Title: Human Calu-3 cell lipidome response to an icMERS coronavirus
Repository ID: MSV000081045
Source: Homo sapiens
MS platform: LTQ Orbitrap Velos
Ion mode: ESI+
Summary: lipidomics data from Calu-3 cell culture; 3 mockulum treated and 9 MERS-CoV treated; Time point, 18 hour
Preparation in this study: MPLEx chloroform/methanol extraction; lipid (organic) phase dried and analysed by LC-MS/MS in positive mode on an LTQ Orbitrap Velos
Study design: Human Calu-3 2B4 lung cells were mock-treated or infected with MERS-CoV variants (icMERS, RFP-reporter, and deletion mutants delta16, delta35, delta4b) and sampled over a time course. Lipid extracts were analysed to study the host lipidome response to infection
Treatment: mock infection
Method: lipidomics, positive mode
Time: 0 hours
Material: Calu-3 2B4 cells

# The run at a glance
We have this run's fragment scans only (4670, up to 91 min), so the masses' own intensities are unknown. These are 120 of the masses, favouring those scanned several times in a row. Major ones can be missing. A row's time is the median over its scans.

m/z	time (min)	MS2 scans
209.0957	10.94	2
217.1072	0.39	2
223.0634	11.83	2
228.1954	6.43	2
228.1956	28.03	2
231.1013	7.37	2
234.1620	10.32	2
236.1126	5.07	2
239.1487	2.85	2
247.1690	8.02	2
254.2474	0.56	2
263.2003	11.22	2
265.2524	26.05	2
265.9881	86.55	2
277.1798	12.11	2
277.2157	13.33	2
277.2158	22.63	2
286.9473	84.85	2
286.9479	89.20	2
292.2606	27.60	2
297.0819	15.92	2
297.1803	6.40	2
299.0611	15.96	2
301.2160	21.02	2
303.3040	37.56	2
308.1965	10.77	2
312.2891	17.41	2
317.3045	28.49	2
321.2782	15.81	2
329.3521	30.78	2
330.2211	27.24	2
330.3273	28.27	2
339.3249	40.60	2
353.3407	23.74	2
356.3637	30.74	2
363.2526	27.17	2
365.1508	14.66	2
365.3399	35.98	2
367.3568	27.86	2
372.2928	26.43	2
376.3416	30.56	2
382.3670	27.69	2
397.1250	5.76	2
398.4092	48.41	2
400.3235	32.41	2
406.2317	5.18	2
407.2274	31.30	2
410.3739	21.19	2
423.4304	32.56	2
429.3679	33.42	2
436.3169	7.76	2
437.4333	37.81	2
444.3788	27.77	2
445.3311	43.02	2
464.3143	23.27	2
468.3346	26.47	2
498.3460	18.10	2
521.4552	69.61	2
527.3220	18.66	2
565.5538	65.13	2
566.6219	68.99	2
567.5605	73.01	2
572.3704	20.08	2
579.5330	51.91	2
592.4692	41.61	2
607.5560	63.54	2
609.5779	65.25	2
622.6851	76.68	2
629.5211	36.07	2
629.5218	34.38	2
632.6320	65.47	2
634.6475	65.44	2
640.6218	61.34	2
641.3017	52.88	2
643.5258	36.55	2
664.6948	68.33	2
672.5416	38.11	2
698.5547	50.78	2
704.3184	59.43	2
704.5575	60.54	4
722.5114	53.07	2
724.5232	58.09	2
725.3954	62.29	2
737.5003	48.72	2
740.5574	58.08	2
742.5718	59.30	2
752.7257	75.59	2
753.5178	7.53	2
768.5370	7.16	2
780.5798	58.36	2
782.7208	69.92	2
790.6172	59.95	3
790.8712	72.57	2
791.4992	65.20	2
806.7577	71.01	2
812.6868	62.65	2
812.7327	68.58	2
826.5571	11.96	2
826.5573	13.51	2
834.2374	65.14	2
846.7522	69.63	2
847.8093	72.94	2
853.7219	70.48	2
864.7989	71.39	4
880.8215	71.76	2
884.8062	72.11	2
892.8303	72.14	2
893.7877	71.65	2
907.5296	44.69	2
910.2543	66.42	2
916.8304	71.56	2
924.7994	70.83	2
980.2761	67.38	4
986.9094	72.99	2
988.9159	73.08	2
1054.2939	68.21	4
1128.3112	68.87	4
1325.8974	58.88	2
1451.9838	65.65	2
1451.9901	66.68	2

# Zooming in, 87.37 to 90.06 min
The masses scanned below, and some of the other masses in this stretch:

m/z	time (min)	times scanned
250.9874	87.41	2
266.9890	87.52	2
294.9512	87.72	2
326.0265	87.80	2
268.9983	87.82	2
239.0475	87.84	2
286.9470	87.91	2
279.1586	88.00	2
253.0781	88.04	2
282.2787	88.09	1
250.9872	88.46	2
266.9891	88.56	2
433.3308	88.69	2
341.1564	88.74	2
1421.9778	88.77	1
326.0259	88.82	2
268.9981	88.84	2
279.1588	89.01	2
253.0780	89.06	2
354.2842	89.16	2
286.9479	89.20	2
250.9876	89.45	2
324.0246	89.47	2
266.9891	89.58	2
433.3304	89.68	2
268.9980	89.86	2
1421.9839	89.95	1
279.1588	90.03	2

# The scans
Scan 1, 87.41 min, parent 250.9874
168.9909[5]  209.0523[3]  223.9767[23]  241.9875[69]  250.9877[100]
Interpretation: Reads as inorganic or metal-containing ion.

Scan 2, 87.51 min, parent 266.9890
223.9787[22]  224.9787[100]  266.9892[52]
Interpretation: Reads as inorganic or metal-containing ion.

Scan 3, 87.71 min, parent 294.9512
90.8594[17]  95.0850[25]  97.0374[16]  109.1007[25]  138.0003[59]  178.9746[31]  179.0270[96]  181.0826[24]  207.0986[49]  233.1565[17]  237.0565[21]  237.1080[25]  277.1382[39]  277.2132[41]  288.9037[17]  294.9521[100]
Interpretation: No formula scored well. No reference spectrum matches.

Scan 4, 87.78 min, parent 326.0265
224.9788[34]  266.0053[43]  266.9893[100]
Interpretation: Precursor loses C2H4O2 to 266.0053. Tentative formulas, best first: C12H12N3O4S2+ 0.16. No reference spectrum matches.

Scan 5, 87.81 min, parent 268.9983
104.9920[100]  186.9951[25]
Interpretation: Reads as salt cluster ion (C6H9O6Na4+).

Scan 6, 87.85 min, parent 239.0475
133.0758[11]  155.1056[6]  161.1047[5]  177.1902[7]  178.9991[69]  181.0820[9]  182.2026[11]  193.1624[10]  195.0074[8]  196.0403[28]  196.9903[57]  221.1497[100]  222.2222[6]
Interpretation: Reads as inorganic or metal-containing ion. A better scan would help confirm this.

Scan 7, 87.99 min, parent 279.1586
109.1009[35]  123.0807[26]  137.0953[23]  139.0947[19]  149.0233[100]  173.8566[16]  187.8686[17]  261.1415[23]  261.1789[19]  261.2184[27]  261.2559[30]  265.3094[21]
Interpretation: Fragments with one fitting formula: 123.0807 C8H11O+, 109.1009 C8H13+. Tentative formulas, best first: C16H23O4+ 0.48. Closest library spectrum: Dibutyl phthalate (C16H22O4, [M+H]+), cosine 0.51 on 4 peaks; too weak to name it.

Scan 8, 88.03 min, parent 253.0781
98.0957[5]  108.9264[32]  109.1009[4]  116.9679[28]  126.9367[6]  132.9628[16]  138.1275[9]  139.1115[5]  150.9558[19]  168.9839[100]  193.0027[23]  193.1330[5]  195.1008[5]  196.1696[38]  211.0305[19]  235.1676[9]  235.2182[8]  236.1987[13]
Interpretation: Precursor loses C3H6 to 211.0305. Fragments with one fitting formula: 98.0957 C6H12N+. No formula scored well. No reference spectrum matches.

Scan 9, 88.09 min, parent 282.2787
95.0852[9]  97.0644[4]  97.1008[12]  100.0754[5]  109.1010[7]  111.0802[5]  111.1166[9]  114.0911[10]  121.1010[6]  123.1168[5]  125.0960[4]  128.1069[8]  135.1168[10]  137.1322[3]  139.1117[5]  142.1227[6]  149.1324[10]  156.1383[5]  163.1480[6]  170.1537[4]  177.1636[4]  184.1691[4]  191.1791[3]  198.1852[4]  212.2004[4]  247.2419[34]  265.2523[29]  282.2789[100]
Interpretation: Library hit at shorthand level: FA 18:1 amide | C18H35NO | [M+H]+.
Peak formulas, by exact mass: 95.0852 C7H11+; 97.0644 C6H9O+; 97.1008 C7H13+; 100.0754 C5H10NO+; 109.1010 C8H13+; 111.0802 C7H11O+; 111.1166 C8H15+; 114.0911 C6H12NO+; 121.1010 C9H13+; 123.1168 C9H15+; 125.0960 C8H13O+; 128.1069 C7H14NO+; 135.1168 C10H15+; 137.1322 C10H17+; 139.1117 C9H15O+; 142.1227 C8H16NO+; 149.1324 C11H17+; 156.1383 C9H18NO+; 170.1537 C10H20NO+; 184.1691 C11H22NO+ loss of C7H14; 198.1852 C12H24NO+ loss of C6H12; 212.2004 C13H26NO+ loss of C5H10; 247.2419 C18H31+ loss of H2O + NH3; 265.2523 C18H33O+ loss of NH3; 282.2789 C18H36NO+ precursor

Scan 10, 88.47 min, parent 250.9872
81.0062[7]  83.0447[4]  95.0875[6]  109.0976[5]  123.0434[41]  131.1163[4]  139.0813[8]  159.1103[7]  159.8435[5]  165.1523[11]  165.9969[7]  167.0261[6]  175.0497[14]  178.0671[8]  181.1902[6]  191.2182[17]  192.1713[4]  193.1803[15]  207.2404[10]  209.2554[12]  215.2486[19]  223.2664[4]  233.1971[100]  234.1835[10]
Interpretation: Reads as inorganic or metal-containing ion. A better scan would help confirm this.

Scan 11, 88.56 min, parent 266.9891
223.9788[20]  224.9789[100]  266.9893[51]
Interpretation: Reads as inorganic or metal-containing ion.

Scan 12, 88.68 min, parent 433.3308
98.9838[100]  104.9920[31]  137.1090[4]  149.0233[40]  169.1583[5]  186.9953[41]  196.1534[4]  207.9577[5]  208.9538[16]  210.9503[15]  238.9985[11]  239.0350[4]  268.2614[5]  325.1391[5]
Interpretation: Ion formula probably C27H45O4+. A better scan would help confirm this. Much of the strong signal is not assigned to this ion.

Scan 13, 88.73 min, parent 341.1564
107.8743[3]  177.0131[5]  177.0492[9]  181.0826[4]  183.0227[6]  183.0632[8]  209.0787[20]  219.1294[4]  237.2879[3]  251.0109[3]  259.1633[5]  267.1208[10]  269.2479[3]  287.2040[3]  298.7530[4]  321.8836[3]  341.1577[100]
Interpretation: Ion formula probably C15H26NaO7+.

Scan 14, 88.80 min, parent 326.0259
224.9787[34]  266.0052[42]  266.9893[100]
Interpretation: Precursor loses C2H4O2 to 266.0052. Tentative formulas, best first: C12H12N3O4S2+ 0.89. If right, neutral C12H11N3O4S2, [M+H]+. If C12H12N3O4S2+: assigned ions: 266.9893 C10H7N2O3S2+, 266.0052 C10H8N3O2S2+, 224.9787 C8H5N2O2S2+. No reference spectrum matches.

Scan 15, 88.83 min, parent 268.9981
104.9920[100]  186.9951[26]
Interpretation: Reads as salt cluster ion (C6H9O6Na4+).

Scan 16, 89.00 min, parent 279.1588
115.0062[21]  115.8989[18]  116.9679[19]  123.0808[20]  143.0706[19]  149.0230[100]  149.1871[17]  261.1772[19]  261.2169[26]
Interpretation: C16H23O4+; most likely C16H22O4 as [M+H]+. No structure assigned. Class: Benzene and substituted derivatives.
Peak formulas, by exact mass: 123.0808 C8H11O+; 143.0706 C7H11O3+; 149.0230 C8H5O3+

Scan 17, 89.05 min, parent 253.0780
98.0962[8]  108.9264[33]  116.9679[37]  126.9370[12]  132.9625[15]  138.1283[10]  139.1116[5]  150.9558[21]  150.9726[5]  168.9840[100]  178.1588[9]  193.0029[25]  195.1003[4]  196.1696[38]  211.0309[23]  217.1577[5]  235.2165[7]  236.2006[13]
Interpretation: Precursor loses C3H6 to 211.0309. Fragments with one fitting formula: 98.0962 C6H12N+. No formula scored well. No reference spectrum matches.

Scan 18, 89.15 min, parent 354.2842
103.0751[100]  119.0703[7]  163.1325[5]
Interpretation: Ion formula probably C17H40NO6+. Class: Organooxygen compounds.
Peak formulas, by exact mass: 103.0751 C5H11O2+; 119.0703 C5H11O3+; 163.1325 C8H19O3+
Ranked candidates for C17H36O6 [M+NH4]+: 47% CCCCOCCOCCOCOCCOCCOCCCC; 53% not listed

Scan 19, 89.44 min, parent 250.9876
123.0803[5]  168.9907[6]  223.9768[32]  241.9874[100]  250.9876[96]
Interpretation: Reads as inorganic or metal-containing ion.

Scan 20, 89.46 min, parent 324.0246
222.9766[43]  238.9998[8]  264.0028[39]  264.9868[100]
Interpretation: Precursor loses C2H4O2 to 264.0028. Tentative formulas, best first: C8H16KNO8P+ 0.23. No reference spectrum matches.

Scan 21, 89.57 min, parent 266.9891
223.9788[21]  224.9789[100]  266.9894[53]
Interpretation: Reads as inorganic or metal-containing ion.

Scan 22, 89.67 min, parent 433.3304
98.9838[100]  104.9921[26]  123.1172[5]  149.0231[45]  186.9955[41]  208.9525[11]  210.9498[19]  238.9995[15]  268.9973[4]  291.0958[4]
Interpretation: Ion formula probably C27H45O4+. A better scan would help confirm this. Much of the strong signal is not assigned to this ion.

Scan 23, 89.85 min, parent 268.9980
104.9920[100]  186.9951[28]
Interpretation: Reads as salt cluster ion (C6H9O6Na4+).

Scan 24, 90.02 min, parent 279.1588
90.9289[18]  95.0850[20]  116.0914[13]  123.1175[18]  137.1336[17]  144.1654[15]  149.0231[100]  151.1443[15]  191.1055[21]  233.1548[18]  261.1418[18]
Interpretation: C16H23O4+; most likely C16H22O4 as [M+H]+. No structure assigned.
Peak formulas, by exact mass: 95.0850 C7H11+; 123.1175 C9H15+; 149.0231 C8H5O3+; 191.1055 C12H15O2+ loss of C4H8O2
Ranked candidates for C16H22O4 [M+H]+: 30% Dibutyl phthalate, CCCCOC(=O)c1ccccc1C(=O)OCCCC; 3% Diisobutyl phthalate, CC(C)COC(=O)c1ccccc1C(=O)OCC(C)C; 67% not listed

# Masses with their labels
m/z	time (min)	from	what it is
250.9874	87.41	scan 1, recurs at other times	probably an inorganic or metal-containing ion (perhaps background, or a peak's tail)
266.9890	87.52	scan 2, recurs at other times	probably an inorganic or metal-containing ion (perhaps background, or a peak's tail)
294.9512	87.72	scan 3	unknown
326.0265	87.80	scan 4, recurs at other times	unknown (perhaps background, or a peak's tail)
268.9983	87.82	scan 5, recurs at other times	probably a salt cluster ion (perhaps background, or a peak's tail)
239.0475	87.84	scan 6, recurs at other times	probably an inorganic or metal-containing ion (perhaps background, or a peak's tail)
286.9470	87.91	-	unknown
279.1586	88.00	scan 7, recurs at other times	unknown (perhaps background, or a peak's tail)
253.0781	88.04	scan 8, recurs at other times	unknown (perhaps background, or a peak's tail)
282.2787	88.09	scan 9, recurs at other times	putatively FA 18:1 amide, C18H35NO [M+H]+, usually a lab contaminant (perhaps background, or a peak's tail)
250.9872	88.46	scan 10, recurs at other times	probably an inorganic or metal-containing ion (perhaps background, or a peak's tail)
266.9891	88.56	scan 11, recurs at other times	probably an inorganic or metal-containing ion (perhaps background, or a peak's tail)
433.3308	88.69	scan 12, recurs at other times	tentatively C27H45O4+ (the spectrum may be mixed) (perhaps background, or a peak's tail)
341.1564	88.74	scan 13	tentatively C15H26NaO7+
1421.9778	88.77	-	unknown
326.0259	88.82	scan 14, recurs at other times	unknown (perhaps background, or a peak's tail)
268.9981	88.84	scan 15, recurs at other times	probably a salt cluster ion (perhaps background, or a peak's tail)
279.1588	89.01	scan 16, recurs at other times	probably C16H22O4 [M+H]+ (perhaps background, or a peak's tail)
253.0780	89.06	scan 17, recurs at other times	unknown (perhaps background, or a peak's tail)
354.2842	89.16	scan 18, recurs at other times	tentatively C17H40NO6+ (perhaps background, or a peak's tail)
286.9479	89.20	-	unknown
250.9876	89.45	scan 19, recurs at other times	probably an inorganic or metal-containing ion (perhaps background, or a peak's tail)
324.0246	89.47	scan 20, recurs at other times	unknown (perhaps background, or a peak's tail)
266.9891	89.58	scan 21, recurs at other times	probably an inorganic or metal-containing ion (perhaps background, or a peak's tail)
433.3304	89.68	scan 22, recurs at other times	tentatively C27H45O4+ (the spectrum may be mixed) (perhaps background, or a peak's tail)
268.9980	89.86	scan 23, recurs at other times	probably a salt cluster ion (perhaps background, or a peak's tail)
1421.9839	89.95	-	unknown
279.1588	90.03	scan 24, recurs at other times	probably C16H22O4 [M+H]+ (perhaps background, or a peak's tail)